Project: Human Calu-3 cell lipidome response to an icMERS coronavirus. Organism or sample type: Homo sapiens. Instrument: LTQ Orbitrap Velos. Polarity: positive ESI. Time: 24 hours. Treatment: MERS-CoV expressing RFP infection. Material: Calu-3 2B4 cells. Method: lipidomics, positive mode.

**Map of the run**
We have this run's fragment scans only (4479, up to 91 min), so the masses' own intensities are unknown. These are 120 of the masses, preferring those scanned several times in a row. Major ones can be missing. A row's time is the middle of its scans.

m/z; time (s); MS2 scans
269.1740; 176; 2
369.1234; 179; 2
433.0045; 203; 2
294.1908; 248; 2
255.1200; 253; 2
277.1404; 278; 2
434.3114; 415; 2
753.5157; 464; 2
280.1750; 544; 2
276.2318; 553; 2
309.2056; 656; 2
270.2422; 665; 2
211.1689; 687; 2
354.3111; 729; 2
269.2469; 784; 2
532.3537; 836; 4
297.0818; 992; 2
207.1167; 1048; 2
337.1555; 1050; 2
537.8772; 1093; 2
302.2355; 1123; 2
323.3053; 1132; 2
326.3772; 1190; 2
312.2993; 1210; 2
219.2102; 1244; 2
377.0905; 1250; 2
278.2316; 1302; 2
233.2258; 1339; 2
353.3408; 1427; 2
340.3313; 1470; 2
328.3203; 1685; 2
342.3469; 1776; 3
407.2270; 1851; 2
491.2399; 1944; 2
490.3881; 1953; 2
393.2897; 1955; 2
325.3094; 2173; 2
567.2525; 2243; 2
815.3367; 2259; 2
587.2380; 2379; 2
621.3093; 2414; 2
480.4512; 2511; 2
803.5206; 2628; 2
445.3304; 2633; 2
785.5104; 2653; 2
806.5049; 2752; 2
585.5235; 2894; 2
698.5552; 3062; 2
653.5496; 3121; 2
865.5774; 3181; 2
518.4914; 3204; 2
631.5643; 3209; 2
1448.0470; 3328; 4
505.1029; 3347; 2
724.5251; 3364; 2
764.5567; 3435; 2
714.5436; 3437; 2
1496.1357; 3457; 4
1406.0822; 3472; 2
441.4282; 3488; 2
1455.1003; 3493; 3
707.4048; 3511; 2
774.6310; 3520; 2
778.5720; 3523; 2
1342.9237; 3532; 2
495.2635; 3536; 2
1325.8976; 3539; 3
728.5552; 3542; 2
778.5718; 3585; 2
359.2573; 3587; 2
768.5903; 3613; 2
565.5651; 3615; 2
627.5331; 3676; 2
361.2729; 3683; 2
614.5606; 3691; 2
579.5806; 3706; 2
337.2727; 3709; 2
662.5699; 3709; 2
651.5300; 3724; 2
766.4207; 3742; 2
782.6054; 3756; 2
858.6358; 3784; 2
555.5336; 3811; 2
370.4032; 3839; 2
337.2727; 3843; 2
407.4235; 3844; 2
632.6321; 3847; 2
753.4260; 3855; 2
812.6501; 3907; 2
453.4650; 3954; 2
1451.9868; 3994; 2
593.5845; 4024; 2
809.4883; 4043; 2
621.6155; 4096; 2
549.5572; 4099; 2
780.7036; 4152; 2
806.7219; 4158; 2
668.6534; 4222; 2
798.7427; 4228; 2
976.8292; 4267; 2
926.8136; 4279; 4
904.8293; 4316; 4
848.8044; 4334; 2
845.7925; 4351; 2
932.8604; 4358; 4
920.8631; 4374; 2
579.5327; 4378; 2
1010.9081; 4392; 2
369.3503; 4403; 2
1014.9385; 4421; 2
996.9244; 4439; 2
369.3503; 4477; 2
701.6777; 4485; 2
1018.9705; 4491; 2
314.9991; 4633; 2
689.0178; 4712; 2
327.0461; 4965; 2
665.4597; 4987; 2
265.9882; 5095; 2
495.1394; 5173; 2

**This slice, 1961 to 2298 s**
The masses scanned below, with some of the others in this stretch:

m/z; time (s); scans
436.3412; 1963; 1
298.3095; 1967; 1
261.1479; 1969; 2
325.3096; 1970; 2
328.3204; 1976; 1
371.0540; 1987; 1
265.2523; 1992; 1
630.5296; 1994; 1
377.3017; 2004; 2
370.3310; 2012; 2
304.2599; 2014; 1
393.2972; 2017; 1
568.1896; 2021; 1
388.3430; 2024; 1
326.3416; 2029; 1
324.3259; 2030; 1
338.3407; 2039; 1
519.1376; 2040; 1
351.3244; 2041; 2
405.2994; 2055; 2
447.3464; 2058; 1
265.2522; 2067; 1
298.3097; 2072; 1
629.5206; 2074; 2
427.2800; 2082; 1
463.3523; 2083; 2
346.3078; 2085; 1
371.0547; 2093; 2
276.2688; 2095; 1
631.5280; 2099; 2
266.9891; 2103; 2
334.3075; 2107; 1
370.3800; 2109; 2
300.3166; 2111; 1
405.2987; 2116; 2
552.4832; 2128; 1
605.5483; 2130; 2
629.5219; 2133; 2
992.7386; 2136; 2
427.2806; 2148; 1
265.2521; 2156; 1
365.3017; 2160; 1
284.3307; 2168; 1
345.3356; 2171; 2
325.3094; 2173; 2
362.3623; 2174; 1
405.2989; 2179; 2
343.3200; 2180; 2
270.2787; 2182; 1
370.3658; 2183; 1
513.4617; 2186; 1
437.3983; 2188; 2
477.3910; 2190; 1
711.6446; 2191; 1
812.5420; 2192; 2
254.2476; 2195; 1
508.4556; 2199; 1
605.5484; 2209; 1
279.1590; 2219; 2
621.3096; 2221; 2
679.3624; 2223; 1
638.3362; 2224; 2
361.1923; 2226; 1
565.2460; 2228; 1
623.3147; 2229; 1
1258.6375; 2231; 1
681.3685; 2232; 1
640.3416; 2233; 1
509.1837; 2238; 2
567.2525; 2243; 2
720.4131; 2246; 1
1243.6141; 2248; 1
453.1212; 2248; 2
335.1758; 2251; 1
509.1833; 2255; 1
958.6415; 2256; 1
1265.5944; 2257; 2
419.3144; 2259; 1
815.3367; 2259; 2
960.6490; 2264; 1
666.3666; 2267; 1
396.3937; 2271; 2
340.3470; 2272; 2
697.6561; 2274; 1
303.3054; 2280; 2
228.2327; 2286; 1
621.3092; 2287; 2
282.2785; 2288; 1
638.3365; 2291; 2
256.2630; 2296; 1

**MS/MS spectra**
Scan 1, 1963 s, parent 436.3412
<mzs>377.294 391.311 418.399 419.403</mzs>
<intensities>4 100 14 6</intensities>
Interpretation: Best ion formula, uncertain: C26H46NO4+. This scan alone may not settle the call.

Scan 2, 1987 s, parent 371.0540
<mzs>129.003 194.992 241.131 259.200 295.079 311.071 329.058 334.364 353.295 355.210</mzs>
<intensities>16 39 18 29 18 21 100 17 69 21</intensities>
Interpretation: Reads as metal adduct ion. This scan alone may not settle the call. Estimated probability 0.72.

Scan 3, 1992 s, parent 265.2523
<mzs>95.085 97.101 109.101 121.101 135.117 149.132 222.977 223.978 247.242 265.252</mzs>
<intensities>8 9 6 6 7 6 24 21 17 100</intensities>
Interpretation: The ion is C18H33O+. Estimated probability 1.00. Likely class: Fatty Acyls.
Peak formulas, by exact mass: m/z 265.252 C18H33O+ precursor; m/z 247.242 C18H31+ (loss of H2O); m/z 149.132 C11H17+; m/z 135.117 C10H15+; m/z 121.101 C9H13+; m/z 109.101 C8H13+; m/z 97.101 C7H13+; m/z 95.085 C7H11+

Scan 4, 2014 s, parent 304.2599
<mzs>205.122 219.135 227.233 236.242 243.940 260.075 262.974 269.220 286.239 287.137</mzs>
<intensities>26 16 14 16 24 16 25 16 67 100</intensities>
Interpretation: The ion is C18H35NNaO+. This ion alone may not settle the call. Some main peaks are unassigned, so the spectrum may be mixed.

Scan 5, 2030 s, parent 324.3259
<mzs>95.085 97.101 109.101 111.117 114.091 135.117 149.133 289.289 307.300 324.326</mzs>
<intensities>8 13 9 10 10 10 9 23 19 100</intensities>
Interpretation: Ion C21H42NO+, likely [M+H]+ of C21H41NO; structure open. Estimated probability 0.94. Likely class: Fatty Acyls.
Peak formulas, by exact mass: m/z 324.326 C21H42NO+ precursor; m/z 307.300 C21H39O+ (loss of NH3); m/z 289.289 C21H37+ (loss of H2O + NH3); m/z 149.133 C11H17+; m/z 135.117 C10H15+; m/z 114.091 C6H12NO+; m/z 111.117 C8H15+; m/z 109.101 C8H13+; m/z 97.101 C7H13+; m/z 95.085 C7H11+

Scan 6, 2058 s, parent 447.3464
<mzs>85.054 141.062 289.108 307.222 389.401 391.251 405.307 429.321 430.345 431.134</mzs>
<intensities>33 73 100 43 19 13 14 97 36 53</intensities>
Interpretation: Best ion formula, uncertain: C28H47O4+. This scan alone may not settle the call. Some main peaks are unassigned, so the spectrum may be mixed.

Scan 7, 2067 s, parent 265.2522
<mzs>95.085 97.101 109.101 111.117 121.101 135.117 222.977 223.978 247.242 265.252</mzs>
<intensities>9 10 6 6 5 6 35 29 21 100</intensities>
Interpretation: The ion is C18H33O+. Estimated probability 1.00. Likely class: Fatty Acyls.
Peak formulas, by exact mass: m/z 265.252 C18H33O+ precursor; m/z 247.242 C18H31+ (loss of H2O); m/z 135.117 C10H15+; m/z 121.101 C9H13+; m/z 111.117 C8H15+; m/z 109.101 C8H13+; m/z 97.101 C7H13+; m/z 95.085 C7H11+

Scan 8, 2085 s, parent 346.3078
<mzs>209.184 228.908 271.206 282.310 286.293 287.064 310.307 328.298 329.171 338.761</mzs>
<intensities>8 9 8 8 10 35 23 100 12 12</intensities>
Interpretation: Tentatively the lipid FA 21:1 amide (C21H41NO, [M+Na]+). This ion alone may not settle the call. Estimated probability 0.82.
Peak formulas, by exact mass: m/z 328.298 C21H39NNa+ (loss of H2O)

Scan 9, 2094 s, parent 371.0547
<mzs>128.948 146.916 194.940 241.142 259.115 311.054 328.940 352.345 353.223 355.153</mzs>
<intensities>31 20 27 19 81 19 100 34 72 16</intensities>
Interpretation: Reads as metal adduct ion. This scan alone may not settle the call. Estimated probability 0.75.

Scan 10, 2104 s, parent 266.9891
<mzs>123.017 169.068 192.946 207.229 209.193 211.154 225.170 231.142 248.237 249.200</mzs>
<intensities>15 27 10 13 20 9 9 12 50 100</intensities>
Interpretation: Reads as inorganic or metal-containing ion. This scan alone may not settle the call. Estimated probability 0.78.

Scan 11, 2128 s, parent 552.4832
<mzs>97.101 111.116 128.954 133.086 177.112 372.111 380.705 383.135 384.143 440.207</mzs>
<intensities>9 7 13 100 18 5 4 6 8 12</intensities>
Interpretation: Ion C30H66NO7+, likely [M+NH4]+ of C30H62O7; structure open. Estimated probability 0.84.
Peak formulas, by exact mass: m/z 111.116 C8H15+; m/z 97.101 C7H13+
Ranked candidates for C30H62O7 [M+NH4]+: CCCCCCCCCCCCCCCCCCOCCOCCOCCOCCOCCOCCO 0.44; CCCCCCCCCCCCCCCCCCC(O)COCCOCCOCCOCCOCCO 0.03; none of these 0.53

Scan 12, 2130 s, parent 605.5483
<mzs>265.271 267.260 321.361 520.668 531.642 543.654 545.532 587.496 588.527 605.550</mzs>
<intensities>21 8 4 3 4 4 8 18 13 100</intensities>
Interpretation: The ion is C39H73O4+. This scan alone may not settle the call.

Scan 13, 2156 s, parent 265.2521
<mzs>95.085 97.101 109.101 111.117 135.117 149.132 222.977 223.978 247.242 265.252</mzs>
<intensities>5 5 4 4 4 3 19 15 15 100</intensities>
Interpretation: The ion is C18H33O+. Estimated probability 1.00. Likely class: Fatty Acyls.
Peak formulas, by exact mass: m/z 265.252 C18H33O+ precursor; m/z 247.242 C18H31+ (loss of H2O); m/z 149.132 C11H17+; m/z 135.117 C10H15+; m/z 111.117 C8H15+; m/z 109.101 C8H13+; m/z 97.101 C7H13+; m/z 95.085 C7H11+

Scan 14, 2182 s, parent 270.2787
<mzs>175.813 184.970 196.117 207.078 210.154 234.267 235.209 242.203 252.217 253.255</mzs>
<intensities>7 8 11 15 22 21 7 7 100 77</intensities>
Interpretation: Best ion formula, uncertain: C17H36NO+. This scan alone may not settle the call. Some main peaks are unassigned, so the spectrum may be mixed.

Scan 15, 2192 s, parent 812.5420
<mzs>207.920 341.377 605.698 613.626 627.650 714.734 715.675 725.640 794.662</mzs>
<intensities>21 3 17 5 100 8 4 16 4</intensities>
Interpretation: Best ion formula, uncertain: C44H79NO10P+. Some main peaks are unassigned, so the spectrum may be mixed.

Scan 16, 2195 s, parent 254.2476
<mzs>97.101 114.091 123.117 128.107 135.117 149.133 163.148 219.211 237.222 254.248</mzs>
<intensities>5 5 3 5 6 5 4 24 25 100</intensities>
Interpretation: Tentatively the lipid FA 16:1 amide (C16H31NO, [M+H]+). Estimated probability 0.64.
Peak formulas, by exact mass: m/z 254.248 C16H32NO+ precursor; m/z 237.222 C16H29O+ (loss of NH3); m/z 219.211 C16H27+ (loss of H2O + NH3); m/z 135.117 C10H15+; m/z 128.107 C7H14NO+; m/z 123.117 C9H15+; m/z 114.091 C6H12NO+; m/z 97.101 C7H13+

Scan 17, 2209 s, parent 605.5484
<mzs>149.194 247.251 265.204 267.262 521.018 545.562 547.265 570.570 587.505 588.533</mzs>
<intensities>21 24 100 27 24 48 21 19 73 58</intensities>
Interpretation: The ion is C39H73O4+. This scan alone may not settle the call.

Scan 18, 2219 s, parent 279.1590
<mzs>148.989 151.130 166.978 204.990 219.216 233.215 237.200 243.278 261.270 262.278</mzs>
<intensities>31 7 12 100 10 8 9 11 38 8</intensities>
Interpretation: Best ion formula, uncertain: C16H23O4+. This scan alone may not settle the call. Some main peaks are unassigned, so the spectrum may be mixed.

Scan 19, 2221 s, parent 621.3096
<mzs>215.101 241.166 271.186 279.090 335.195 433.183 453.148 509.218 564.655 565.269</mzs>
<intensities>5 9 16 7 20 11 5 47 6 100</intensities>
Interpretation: The ion is C33H51O7P2+. This scan alone may not settle the call. Some main peaks are unassigned, so the spectrum may be mixed.

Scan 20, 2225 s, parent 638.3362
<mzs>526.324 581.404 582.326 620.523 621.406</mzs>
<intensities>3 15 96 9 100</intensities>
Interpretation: Best ion formula, uncertain: C33H54NO7P2+. This ion alone may not settle the call. Some main peaks are unassigned, so the spectrum may be mixed.

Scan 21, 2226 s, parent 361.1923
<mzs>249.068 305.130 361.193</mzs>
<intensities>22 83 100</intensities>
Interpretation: Best ion formula, uncertain: C21H30O3P+. Estimated probability 0.63. Likely class: Benzene and substituted derivatives.
Peak formulas, by exact mass: m/z 361.193 C21H30O3P+ precursor; m/z 305.130 C17H22O3P+ (loss of C4H8); m/z 249.068 C13H14O3P+
Ranked candidates for C21H29O3P [M+H]+: CC(C)(C)c1ccc(OP(C)(=O)Oc2ccc(C(C)(C)C)cc2)cc1 0.19; CC(C)(C)c1ccccc1OP(C)(=O)Oc1ccccc1C(C)(C)C (in silico) 0.03; none of these 0.78

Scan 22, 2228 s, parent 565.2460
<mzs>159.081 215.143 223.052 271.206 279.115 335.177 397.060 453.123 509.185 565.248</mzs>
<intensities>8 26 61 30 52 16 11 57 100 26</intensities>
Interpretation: Best ion formula, uncertain: C29H43O7P2+. Estimated probability 0.58.
Peak formulas, by exact mass: m/z 565.248 C29H43O7P2+ precursor; m/z 509.185 C25H35O7P2+ (loss of C4H8); m/z 453.123 C21H27O7P2+; m/z 397.060 C17H19O7P2+; m/z 335.177 C19H28O3P+; m/z 279.115 C15H20O3P+; m/z 271.206 C19H27O+; m/z 223.052 C11H12O3P+; m/z 215.143 C15H19O+; m/z 159.081 C11H11O+

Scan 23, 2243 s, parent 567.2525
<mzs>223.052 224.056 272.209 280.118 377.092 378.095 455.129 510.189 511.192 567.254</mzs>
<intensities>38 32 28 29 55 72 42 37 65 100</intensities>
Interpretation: Losses from the precursor: C4H8 to 511.192. No formula scored well. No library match.

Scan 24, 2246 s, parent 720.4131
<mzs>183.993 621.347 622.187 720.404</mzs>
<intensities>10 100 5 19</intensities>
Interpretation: Formula candidates: C39H64NO7P2+ 0.08. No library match.

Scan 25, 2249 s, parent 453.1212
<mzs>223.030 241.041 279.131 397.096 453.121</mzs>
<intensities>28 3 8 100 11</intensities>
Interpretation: Formula candidates: C21H27O7P2+ 0.17. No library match.

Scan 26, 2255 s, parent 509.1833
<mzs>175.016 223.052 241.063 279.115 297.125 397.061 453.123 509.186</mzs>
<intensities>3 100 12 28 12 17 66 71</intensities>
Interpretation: Reads as metal adduct ion. Estimated probability 0.66.

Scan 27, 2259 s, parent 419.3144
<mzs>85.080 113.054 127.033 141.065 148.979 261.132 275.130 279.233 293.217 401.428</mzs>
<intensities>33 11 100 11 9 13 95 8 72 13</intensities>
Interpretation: The ion is C26H43O4+. This scan alone may not settle the call. Some main peaks are unassigned, so the spectrum may be mixed.

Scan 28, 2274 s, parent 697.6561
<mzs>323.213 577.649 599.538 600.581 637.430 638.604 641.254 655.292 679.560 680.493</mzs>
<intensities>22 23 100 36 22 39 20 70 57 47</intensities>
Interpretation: Best ion formula, uncertain: C44H86N2NaO2+. This ion alone may not settle the call. Some main peaks are unassigned, so the spectrum may be mixed.

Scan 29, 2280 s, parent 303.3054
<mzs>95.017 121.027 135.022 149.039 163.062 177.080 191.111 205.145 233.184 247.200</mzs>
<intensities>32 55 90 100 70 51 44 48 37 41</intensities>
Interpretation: The ion is C22H39+. This scan alone may not settle the call. Some main peaks are unassigned, so the spectrum may be mixed.

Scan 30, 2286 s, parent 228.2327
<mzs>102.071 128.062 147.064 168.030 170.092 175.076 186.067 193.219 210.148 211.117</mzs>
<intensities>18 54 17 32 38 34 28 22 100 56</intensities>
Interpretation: Best ion formula, uncertain: C14H30NO+. This scan alone may not settle the call. Some main peaks are unassigned, so the spectrum may be mixed.

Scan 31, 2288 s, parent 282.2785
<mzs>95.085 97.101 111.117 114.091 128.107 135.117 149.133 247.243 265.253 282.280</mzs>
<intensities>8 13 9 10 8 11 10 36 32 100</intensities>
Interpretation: Tentatively the lipid FA 18:1 amide (C18H35NO, [M+H]+). Estimated probability 0.61.
Peak formulas, by exact mass: m/z 282.280 C18H36NO+ precursor; m/z 265.253 C18H33O+ (loss of NH3); m/z 247.243 C18H31+ (loss of H2O + NH3); m/z 149.133 C11H17+; m/z 135.117 C10H15+; m/z 128.107 C7H14NO+; m/z 114.091 C6H12NO+; m/z 111.117 C8H15+; m/z 97.101 C7H13+; m/z 95.085 C7H11+

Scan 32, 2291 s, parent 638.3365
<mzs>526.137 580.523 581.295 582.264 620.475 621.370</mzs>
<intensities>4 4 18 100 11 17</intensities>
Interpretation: Best ion formula, uncertain: C33H54NO7P2+. This ion alone may not settle the call. Some main peaks are unassigned, so the spectrum may be mixed.

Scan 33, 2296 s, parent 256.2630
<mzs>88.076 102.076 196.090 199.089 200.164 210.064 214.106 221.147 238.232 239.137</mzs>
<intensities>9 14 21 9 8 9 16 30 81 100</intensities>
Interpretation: Best ion formula, uncertain: C16H34NO+. This scan alone may not settle the call. Some main peaks are unassigned, so the spectrum may be mixed.

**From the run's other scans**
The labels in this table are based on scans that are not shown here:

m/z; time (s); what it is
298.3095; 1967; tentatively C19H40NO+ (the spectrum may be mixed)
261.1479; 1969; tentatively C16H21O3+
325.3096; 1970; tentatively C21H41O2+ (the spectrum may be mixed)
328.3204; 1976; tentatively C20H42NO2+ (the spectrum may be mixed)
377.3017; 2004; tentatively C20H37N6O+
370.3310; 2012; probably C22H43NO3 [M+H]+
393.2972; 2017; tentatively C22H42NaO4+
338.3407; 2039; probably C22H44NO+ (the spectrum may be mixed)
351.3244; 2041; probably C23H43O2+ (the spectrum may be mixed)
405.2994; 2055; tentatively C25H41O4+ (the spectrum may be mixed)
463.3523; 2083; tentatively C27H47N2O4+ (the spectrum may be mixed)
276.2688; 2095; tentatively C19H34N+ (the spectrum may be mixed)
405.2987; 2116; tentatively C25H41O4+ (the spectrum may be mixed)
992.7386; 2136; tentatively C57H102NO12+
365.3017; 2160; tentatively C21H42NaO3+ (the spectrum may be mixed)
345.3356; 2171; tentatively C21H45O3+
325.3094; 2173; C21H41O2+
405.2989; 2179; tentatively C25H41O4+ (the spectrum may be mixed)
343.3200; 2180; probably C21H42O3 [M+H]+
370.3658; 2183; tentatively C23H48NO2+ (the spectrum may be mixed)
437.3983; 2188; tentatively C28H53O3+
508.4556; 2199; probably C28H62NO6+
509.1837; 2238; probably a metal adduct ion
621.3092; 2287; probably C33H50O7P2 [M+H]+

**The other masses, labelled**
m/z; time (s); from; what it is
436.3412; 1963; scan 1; tentatively C26H46NO4+
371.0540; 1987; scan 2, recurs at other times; probably a metal adduct ion (perhaps background, or a peak's tail)
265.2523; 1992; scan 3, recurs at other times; C18H33O+ (perhaps background, or a peak's tail)
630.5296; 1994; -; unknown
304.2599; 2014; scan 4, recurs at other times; probably C18H35NNaO+ (the spectrum may be mixed) (perhaps background, or a peak's tail)
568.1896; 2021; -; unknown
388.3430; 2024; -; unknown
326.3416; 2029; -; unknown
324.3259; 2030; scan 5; probably C21H41NO [M+H]+
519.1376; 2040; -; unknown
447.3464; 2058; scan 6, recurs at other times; tentatively C28H47O4+ (the spectrum may be mixed) (perhaps background, or a peak's tail)
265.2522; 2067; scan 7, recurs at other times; C18H33O+ (perhaps background, or a peak's tail)
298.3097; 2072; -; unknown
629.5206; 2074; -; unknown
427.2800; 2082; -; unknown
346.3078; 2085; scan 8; tentatively FA 21:1 amide, C21H41NO [M+Na]+, usually a lab contaminant
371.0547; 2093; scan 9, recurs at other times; probably a metal adduct ion (perhaps background, or a peak's tail)
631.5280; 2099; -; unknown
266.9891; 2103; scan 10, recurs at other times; probably an inorganic or metal-containing ion (perhaps background, or a peak's tail)
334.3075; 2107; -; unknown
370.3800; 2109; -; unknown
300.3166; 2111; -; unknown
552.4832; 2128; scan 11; probably C30H62O7 [M+NH4]+
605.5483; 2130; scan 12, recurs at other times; probably C39H73O4+ (perhaps background, or a peak's tail)
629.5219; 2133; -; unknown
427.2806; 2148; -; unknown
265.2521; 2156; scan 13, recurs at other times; C18H33O+ (perhaps background, or a peak's tail)
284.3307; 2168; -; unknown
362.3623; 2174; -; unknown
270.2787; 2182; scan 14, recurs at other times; tentatively C17H36NO+ (the spectrum may be mixed) (perhaps background, or a peak's tail)
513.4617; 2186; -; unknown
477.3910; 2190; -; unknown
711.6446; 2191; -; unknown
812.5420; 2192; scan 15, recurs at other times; tentatively C44H79NO10P+ (the spectrum may be mixed) (perhaps background, or a peak's tail)
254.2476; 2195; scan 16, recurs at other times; tentatively FA 16:1 amide, C16H31NO [M+H]+ (perhaps background, or a peak's tail)
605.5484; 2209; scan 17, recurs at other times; probably C39H73O4+ (perhaps background, or a peak's tail)
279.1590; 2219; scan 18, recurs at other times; tentatively C16H23O4+ (the spectrum may be mixed) (perhaps background, or a peak's tail)
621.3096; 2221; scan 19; probably C33H51O7P2+ (the spectrum may be mixed)
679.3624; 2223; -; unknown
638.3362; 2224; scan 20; tentatively C33H54NO7P2+ (the spectrum may be mixed)
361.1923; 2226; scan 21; tentatively C21H30O3P+
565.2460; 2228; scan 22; tentatively C29H43O7P2+
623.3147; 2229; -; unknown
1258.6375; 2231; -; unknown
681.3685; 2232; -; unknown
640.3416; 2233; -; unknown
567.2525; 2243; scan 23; unknown
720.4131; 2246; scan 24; unknown
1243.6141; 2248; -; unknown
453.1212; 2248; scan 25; unknown
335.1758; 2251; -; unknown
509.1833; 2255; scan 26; probably a metal adduct ion
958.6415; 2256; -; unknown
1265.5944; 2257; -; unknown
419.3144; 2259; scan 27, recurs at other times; probably C26H43O4+ (the spectrum may be mixed) (perhaps background, or a peak's tail)
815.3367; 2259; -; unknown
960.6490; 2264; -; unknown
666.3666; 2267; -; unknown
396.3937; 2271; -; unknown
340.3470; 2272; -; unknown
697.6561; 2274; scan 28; tentatively C44H86N2NaO2+ (the spectrum may be mixed)
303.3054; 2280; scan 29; probably C22H39+ (the spectrum may be mixed)
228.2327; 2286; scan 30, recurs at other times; tentatively C14H30NO+ (the spectrum may be mixed) (perhaps background, or a peak's tail)
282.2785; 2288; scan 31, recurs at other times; tentatively FA 18:1 amide, C18H35NO [M+H]+, usually a lab contaminant (perhaps background, or a peak's tail)
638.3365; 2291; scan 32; tentatively C33H54NO7P2+ (the spectrum may be mixed)
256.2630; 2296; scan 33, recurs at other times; tentatively C16H34NO+ (the spectrum may be mixed) (perhaps background, or a peak's tail)